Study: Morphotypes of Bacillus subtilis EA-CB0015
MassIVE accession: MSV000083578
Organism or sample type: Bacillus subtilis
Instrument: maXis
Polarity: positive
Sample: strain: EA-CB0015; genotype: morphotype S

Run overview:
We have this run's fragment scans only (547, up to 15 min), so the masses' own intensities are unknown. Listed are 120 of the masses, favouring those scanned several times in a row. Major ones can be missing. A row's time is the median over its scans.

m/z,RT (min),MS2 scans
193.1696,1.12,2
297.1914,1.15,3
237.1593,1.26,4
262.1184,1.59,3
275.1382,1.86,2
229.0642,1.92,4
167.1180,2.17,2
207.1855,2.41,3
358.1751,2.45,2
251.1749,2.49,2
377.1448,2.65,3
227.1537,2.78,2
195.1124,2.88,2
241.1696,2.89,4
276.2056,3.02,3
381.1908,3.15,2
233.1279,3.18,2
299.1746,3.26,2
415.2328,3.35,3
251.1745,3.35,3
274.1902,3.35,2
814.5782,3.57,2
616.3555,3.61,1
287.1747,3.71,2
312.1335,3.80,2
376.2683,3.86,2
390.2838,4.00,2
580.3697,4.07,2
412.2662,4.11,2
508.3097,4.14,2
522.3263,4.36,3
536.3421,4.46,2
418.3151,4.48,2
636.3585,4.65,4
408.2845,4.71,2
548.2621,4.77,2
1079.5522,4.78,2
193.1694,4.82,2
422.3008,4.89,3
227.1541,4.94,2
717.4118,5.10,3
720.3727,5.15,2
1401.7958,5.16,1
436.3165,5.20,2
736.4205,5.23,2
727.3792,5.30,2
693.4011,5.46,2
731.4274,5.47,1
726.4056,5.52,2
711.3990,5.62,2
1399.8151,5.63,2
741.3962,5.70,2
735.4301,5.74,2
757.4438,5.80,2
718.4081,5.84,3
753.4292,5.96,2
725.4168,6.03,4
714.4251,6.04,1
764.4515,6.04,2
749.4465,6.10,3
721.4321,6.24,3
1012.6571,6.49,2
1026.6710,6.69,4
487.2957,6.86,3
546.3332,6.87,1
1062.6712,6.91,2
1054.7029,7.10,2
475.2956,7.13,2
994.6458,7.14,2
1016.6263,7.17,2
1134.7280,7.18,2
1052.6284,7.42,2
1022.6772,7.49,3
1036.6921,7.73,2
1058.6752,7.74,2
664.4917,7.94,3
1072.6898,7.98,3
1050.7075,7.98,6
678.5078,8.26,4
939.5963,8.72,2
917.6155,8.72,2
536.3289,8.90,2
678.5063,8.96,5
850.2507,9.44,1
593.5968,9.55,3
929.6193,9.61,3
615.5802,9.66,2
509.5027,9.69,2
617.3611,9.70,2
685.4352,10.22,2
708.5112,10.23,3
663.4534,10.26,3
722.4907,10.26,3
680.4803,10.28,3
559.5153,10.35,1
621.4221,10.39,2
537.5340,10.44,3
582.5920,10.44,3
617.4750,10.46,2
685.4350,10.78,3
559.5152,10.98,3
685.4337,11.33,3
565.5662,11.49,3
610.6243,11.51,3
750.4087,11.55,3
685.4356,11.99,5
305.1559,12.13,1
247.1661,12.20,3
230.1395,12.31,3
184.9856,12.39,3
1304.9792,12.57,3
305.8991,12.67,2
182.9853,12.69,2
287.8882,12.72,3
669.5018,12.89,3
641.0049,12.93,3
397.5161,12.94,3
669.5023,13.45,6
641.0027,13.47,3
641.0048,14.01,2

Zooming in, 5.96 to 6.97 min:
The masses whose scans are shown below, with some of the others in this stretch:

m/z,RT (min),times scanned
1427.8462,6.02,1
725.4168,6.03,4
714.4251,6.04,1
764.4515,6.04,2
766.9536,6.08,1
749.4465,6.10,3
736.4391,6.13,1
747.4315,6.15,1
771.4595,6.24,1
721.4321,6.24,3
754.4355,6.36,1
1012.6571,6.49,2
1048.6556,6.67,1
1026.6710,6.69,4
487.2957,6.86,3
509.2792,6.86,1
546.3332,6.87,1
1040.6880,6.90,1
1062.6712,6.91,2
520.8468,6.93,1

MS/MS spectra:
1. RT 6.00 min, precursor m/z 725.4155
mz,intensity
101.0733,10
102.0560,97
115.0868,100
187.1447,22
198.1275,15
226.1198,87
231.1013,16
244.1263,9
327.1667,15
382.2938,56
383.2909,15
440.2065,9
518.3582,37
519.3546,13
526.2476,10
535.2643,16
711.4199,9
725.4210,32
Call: Fragments with one fitting formula: 115.0868 C5H11N2O+, 102.0560 C4H8NO2+.

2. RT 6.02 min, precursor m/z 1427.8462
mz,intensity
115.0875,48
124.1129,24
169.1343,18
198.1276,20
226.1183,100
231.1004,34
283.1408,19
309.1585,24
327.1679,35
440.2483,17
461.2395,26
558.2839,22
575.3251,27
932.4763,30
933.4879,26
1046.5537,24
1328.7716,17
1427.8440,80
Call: Fragments with one fitting formula: 124.1129 C8H14N+, 115.0875 C5H11N2O+.

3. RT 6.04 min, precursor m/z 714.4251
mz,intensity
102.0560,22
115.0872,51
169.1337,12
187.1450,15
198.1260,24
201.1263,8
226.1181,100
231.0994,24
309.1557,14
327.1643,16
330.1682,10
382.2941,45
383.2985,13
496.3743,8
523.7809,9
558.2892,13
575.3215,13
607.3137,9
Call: Fragments with one fitting formula: 115.0872 C5H11N2O+, 102.0560 C4H8NO2+.

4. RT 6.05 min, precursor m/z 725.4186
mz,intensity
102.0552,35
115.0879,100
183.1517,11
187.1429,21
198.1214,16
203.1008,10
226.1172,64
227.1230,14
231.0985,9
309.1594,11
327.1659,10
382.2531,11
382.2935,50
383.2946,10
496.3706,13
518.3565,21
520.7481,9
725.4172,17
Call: Fragments with one fitting formula: 115.0879 C5H11N2O+, 102.0552 C4H8NO2+. Candidate ion formulas, none certain: C33H57N8O10+ 0.18.

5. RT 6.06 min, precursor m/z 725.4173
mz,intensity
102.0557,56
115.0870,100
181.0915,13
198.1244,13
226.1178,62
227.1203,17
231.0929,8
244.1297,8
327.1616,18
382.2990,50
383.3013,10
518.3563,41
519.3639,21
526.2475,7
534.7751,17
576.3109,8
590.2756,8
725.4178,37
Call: Fragments with one fitting formula: 115.0870 C5H11N2O+, 102.0557 C4H8NO2+.

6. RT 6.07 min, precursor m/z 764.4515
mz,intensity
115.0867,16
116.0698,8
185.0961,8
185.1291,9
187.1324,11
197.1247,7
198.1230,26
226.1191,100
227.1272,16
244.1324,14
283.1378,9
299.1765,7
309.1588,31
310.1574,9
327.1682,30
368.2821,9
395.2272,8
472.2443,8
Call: Fragments with one fitting formula: 116.0698 C5H10NO2+, 115.0867 C5H11N2O+.

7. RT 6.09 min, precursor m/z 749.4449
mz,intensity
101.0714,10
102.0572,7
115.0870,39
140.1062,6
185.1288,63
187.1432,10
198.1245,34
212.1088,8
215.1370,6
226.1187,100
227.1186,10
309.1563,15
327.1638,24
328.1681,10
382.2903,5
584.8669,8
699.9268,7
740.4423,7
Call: Fragments with one fitting formula: 115.0870 C5H11N2O+, 101.0714 C4H9N2O+.

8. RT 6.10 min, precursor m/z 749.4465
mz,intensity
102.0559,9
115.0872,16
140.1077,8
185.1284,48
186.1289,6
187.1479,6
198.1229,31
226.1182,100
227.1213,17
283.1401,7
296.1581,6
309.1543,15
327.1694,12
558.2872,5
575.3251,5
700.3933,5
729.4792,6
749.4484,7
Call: Fragments with one fitting formula: 115.0872 C5H11N2O+, 102.0559 C4H8NO2+.

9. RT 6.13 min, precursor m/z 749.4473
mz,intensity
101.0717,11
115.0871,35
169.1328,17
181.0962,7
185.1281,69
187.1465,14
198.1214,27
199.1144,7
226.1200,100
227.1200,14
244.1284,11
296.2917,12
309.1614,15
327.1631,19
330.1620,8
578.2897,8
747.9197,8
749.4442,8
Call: Fragments with one fitting formula: 115.0871 C5H11N2O+, 101.0717 C4H9N2O+.

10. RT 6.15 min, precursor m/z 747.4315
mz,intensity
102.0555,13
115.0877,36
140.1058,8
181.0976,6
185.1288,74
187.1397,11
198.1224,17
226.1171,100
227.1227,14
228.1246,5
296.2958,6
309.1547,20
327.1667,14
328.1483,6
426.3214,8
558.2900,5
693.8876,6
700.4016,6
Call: Fragments with one fitting formula: 115.0877 C5H11N2O+, 102.0555 C4H8NO2+.

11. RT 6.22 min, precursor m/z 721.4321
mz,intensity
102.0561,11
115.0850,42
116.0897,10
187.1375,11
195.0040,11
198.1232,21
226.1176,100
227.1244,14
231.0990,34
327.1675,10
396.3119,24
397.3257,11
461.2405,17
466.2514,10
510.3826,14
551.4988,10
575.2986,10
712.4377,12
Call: Precursor loses C12H20O10 to 397.3257. Fragments with one fitting formula: 102.0561 C4H8NO2+.

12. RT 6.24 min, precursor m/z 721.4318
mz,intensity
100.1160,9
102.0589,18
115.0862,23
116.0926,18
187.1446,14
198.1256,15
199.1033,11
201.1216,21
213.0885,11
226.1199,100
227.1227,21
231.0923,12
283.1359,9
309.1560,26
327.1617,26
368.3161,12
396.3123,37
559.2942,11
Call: Fragments with one fitting formula: 115.0862 C5H11N2O+.

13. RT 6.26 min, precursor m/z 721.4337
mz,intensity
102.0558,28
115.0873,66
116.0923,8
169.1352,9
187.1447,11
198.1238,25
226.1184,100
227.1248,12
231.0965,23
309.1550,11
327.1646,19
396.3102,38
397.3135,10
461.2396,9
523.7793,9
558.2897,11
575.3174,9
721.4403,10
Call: Fragments with one fitting formula: 169.1352 C9H17N2O+, 115.0873 C5H11N2O+, 102.0558 C4H8NO2+.

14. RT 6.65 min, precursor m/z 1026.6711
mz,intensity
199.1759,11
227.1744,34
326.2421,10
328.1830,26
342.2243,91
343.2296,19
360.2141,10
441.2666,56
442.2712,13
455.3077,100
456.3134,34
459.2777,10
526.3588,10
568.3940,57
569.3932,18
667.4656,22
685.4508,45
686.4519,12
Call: [M+H]+ of C51H91N7O14; a weak lead is CC(C)CCCCCCCC(O)CC(=O)NC(CCC(=O)O)C(=O)NC(CC(C)C)C(=O)NC(CC(C)C)C(=O)NC(C(=O)NC(CC(=O)O)C(=O)NC(CC(C)C)C(=O)NC(CC(C)C)C(=O)O)C(C)C or something close to it.
Chance of each structure for C51H91N7O14 [M+H]+: CC(C)CCCCCCCC(O)CC(=O)NC(CCC(=O)O)C(=O)NC(CC(C)C)C(=O)NC(CC(C)C)C(=O)NC(C(=O)NC(CC(=O)O)C(=O)NC(CC(C)C)C(=O)NC(CC(C)C)C(=O)O)C(C)C, p=31% | other, p=69%

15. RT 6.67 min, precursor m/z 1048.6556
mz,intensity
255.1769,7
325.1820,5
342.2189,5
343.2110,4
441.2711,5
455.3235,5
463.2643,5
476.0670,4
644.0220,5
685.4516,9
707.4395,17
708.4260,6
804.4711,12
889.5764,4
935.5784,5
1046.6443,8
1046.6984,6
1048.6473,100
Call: Appears at about the same time as scan 14, and the two masses fit one molecule, C51H91N7O14, as [M+H]+ there and [M+Na]+ here. [M+Na]+ of C51H91N7O14; a weak lead is CC(C)CCCCCCCC(O)CC(=O)NC(CCC(=O)O)C(=O)NC(CC(C)C)C(=O)NC(CC(C)C)C(=O)NC(C(=O)NC(CC(=O)O)C(=O)NC(CC(C)C)C(=O)NC(CC(C)C)C(=O)O)C(C)C or something close to it. Another ion of the same compound would help confirm this.

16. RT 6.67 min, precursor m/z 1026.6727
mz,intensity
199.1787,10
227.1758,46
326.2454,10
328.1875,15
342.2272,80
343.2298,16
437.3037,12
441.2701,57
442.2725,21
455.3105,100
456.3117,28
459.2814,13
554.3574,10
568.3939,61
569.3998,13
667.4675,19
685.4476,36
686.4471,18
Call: [M+H]+ of C51H91N7O14; a weak lead is CC(C)CCCCCCCC(O)CC(=O)NC(CCC(=O)O)C(=O)NC(CC(C)C)C(=O)NC(CC(C)C)C(=O)NC(C(=O)NC(CC(=O)O)C(=O)NC(CC(C)C)C(=O)NC(CC(C)C)C(=O)O)C(C)C or something close to it. Likely class: Carboxylic acids and derivatives.
Chance of each structure for C51H91N7O14 [M+H]+: CC(C)CCCCCCCC(O)CC(=O)NC(CCC(=O)O)C(=O)NC(CC(C)C)C(=O)NC(CC(C)C)C(=O)NC(C(=O)NC(CC(=O)O)C(=O)NC(CC(C)C)C(=O)NC(CC(C)C)C(=O)O)C(C)C, p=31% | other, p=69%
Fragment ions: m/z 326.2454 C17H32N3O3+ | m/z 227.1758 C12H23N2O2+

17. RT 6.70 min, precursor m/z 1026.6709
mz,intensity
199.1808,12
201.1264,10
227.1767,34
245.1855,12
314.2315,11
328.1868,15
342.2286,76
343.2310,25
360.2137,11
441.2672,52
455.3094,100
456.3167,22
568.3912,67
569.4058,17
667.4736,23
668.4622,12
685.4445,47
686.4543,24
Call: [M+H]+ of C51H91N7O14; a weak lead is CC(C)CCCCCCCC(O)CC(=O)NC(CCC(=O)O)C(=O)NC(CC(C)C)C(=O)NC(CC(C)C)C(=O)NC(C(=O)NC(CC(=O)O)C(=O)NC(CC(C)C)C(=O)NC(CC(C)C)C(=O)O)C(C)C or something close to it. Likely class: Carboxylic acids and derivatives.
Chance of each structure for C51H91N7O14 [M+H]+: CC(C)CCCCCCCC(O)CC(=O)NC(CCC(=O)O)C(=O)NC(CC(C)C)C(=O)NC(CC(C)C)C(=O)NC(C(=O)NC(CC(=O)O)C(=O)NC(CC(C)C)C(=O)NC(CC(C)C)C(=O)O)C(C)C, p=31% | other, p=69%
Fragment ions: m/z 245.1855 C12H25N2O3+ | m/z 227.1767 C12H23N2O2+ | m/z 199.1808 C11H23N2O+

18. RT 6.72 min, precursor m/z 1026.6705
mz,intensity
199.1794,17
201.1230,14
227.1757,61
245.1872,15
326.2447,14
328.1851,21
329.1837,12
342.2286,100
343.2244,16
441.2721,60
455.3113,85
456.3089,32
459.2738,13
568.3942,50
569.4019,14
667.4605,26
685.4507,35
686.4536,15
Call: [M+H]+ of C51H91N7O14; a weak lead is CC(C)CCCCCCCC(O)CC(=O)NC(CCC(=O)O)C(=O)NC(CC(C)C)C(=O)NC(CC(C)C)C(=O)NC(C(=O)NC(CC(=O)O)C(=O)NC(CC(C)C)C(=O)NC(CC(C)C)C(=O)O)C(C)C or something close to it.
Chance of each structure for C51H91N7O14 [M+H]+: CC(C)CCCCCCCC(O)CC(=O)NC(CCC(=O)O)C(=O)NC(CC(C)C)C(=O)NC(CC(C)C)C(=O)NC(C(=O)NC(CC(=O)O)C(=O)NC(CC(C)C)C(=O)NC(CC(C)C)C(=O)O)C(C)C, p=31% | other, p=69%
Fragment ions: m/z 326.2447 C17H32N3O3+ | m/z 245.1872 C12H25N2O3+ | m/z 227.1757 C12H23N2O2+ | m/z 201.1230 C9H17N2O3+

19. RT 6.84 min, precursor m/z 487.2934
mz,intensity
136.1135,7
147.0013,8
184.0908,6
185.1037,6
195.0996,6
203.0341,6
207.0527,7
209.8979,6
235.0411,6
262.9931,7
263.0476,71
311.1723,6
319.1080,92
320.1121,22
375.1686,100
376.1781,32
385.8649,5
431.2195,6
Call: Best ion formula, uncertain: C29H44O4P+. This scan alone may not settle the call.
Fragment ions: m/z 319.1080 C17H20O4P+ loss of C12H24

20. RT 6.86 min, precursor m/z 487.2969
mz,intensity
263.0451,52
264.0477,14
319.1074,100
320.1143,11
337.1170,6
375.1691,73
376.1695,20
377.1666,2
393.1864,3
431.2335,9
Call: [M+H]+ of C29H43O4P; best candidate, uncertain: CC(C)(C)c1cc2c(c(C(C)(C)C)c1)OP(=O)(O)Oc1c(cc(C(C)(C)C)cc1C(C)(C)C)C2. This scan alone may not settle the call.
Chance of each structure for C29H43O4P [M+H]+: CC(C)(C)c1cc2c(c(C(C)(C)C)c1)OP(=O)(O)Oc1c(cc(C(C)(C)C)cc1C(C)(C)C)C2, p=53% | other, p=47%
Fragment ions: m/z 431.2335 C25H36O4P+ loss of C4H8 | m/z 319.1074 C17H20O4P+ loss of C12H24 | m/z 263.0451 C13H12O4P+

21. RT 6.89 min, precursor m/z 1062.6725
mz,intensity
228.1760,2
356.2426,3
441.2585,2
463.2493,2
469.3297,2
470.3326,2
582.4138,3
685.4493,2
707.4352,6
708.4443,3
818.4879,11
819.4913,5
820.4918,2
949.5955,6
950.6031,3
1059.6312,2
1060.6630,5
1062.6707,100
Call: Ion C52H93N7NaO14+, likely [M+Na]+ of C52H93N7O14; structure open. Another ion of the same compound would help confirm this.
Fragment ions: m/z 1062.6707 precursor | m/z 228.1760 C16H22N+

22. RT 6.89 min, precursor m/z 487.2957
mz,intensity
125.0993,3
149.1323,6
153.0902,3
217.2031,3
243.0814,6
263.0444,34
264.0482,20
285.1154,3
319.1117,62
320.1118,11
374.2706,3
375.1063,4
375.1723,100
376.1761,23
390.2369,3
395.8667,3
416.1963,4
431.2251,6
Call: [M+H]+ of C29H43O4P; best candidate, uncertain: CC(C)(C)c1cc2c(c(C(C)(C)C)c1)OP(=O)(O)Oc1c(cc(C(C)(C)C)cc1C(C)(C)C)C2.
Chance of each structure for C29H43O4P [M+H]+: CC(C)(C)c1cc2c(c(C(C)(C)C)c1)OP(=O)(O)Oc1c(cc(C(C)(C)C)cc1C(C)(C)C)C2, p=56% | other, p=44%
Fragment ions: m/z 375.1723 C21H28O4P+ loss of C8H16 | m/z 319.1117 C17H20O4P+ loss of C12H24 | m/z 243.0814 C18H11O+ | m/z 149.1323 C11H17+

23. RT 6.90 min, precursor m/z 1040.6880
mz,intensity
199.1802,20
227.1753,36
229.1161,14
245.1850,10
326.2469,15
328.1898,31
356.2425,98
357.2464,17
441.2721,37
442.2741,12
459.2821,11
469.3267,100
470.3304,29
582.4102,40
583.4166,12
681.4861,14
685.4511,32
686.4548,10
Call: Elutes with scan 21, and the two masses fit one molecule, C52H93N7O14, as [M+Na]+ there and [M+H]+ here. [M+H]+ of C52H93N7O14; a weak lead is CC(C)CCCCCCCCC(O)CC(=O)NC(CCC(=O)O)C(=O)NC(CC(C)C)C(=O)NC(CC(C)C)C(=O)NC(C(=O)NC(CC(=O)O)C(=O)NC(CC(C)C)C(=O)NC(CC(C)C)C(=O)O)C(C)C or something close to it. Likely class: Carboxylic acids and derivatives.
Chance of each structure for C52H93N7O14 [M+H]+: CC(C)CCCCCCCCC(O)CC(=O)NC(CCC(=O)O)C(=O)NC(CC(C)C)C(=O)NC(CC(C)C)C(=O)NC(C(=O)NC(CC(=O)O)C(=O)NC(CC(C)C)C(=O)NC(CC(C)C)C(=O)O)C(C)C, p=10% | Gageostatin A, CCC(C)CCCCCCCC(O)CC(=O)NC(CCC(=O)O)C(=O)NC(CC(C)C)C(=O)NC(CC(C)C)C(=O)NC(C(=O)NC(CC(=O)O)C(=O)NC(CC(C)C)C(=O)NC(CC(C)C)C(=O)O)C(C)C, p=8% | CCCCCCCCCCCC(O)CC(=O)NC(CCC(=O)O)C(=O)NC(CC(C)C)C(=O)NC(CC(C)C)C(=O)NC(C(=O)NC(CC(=O)O)C(=O)NC(CC(C)C)C(=O)NC(CC(C)C)C(=O)O)C(C)C, p=7% | other, p=75%
Fragment ions: m/z 229.1161 C5H17N4O6+ | m/z 227.1753 C12H23N2O2+ | m/z 199.1802 C11H23N2O+

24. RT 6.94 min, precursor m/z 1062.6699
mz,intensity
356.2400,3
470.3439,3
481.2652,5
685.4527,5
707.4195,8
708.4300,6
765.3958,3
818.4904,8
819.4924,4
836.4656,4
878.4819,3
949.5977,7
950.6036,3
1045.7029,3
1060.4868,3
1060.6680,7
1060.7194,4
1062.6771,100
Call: Comes out with scan 23, and the two masses fit one molecule, C52H93N7O14, as [M+H]+ there and [M+Na]+ here. The ion is then C52H93N7NaO14+.

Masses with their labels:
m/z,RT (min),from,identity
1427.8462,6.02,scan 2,unknown
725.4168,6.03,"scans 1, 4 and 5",unknown
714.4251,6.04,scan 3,unknown
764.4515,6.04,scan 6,unknown
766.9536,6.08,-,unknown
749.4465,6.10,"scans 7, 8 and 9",unknown
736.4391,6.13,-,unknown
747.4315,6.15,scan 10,unknown
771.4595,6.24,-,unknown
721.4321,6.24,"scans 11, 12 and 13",unknown
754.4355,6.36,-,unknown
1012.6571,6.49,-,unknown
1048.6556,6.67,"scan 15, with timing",probably [M+Na]+ of the molecule that gives 1026.6710 (C51H91N7O14)
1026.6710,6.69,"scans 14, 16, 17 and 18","tentatively CC(C)CCCCCCCC(O)CC(=O)NC(CCC(=O)O)C(=O)NC(CC(C)C)C(=O)NC(CC(C)C)C(=O)NC(C(=O)NC(CC(=O)O)C(=O)NC(CC(C)C)C(=O)NC(CC(C)C)C(=O)O)C(C)C or an isomer, C51H91N7O14 [M+H]+"
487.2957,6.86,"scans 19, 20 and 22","tentatively CC(C)(C)c1cc2c(c(C(C)(C)C)c1)OP(=O)(O)Oc1c(cc(C(C)(C)C)cc1C(C)(C)C)C2, C29H43O4P [M+H]+, usually a lab contaminant"
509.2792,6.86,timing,"probably [M+Na]+ of the molecule that gives 487.2957 (C29H43O4P), usually a lab contaminant"
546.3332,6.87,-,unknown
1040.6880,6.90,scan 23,"tentatively CC(C)CCCCCCCCC(O)CC(=O)NC(CCC(=O)O)C(=O)NC(CC(C)C)C(=O)NC(CC(C)C)C(=O)NC(C(=O)NC(CC(=O)O)C(=O)NC(CC(C)C)C(=O)NC(CC(C)C)C(=O)O)C(C)C or an isomer, C52H93N7O14 [M+H]+"
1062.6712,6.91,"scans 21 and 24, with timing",probably [M+Na]+ of the molecule that gives 1040.6880 (C52H93N7O14)
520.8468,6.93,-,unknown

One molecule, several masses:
- At 6.69 min, 2 masses probably come from one molecule, tentatively CC(C)CCCCCCCC(O)CC(=O)NC(CCC(=O)O)C(=O)NC(CC(C)C)C(=O)NC(CC(C)C)C(=O)NC(C(=O)NC(CC(=O)O)C(=O)NC(CC(C)C)C(=O)NC(CC(C)C)C(=O)O)C(C)C or an isomer (C51H91N7O14): 1026.6710 [M+H]+ and 1048.6556 [M+Na]+.
- At 6.86 min, 2 masses probably come from one molecule, tentatively CC(C)(C)c1cc2c(c(C(C)(C)C)c1)OP(=O)(O)Oc1c(cc(C(C)(C)C)cc1C(C)(C)C)C2 (C29H43O4P), usually a lab contaminant: 487.2957 [M+H]+ and 509.2792 [M+Na]+.
- At 6.90 min, 2 masses probably come from one molecule, tentatively CC(C)CCCCCCCCC(O)CC(=O)NC(CCC(=O)O)C(=O)NC(CC(C)C)C(=O)NC(CC(C)C)C(=O)NC(C(=O)NC(CC(=O)O)C(=O)NC(CC(C)C)C(=O)NC(CC(C)C)C(=O)O)C(C)C or an isomer (C52H93N7O14): 1040.6880 [M+H]+ and 1062.6712 [M+Na]+.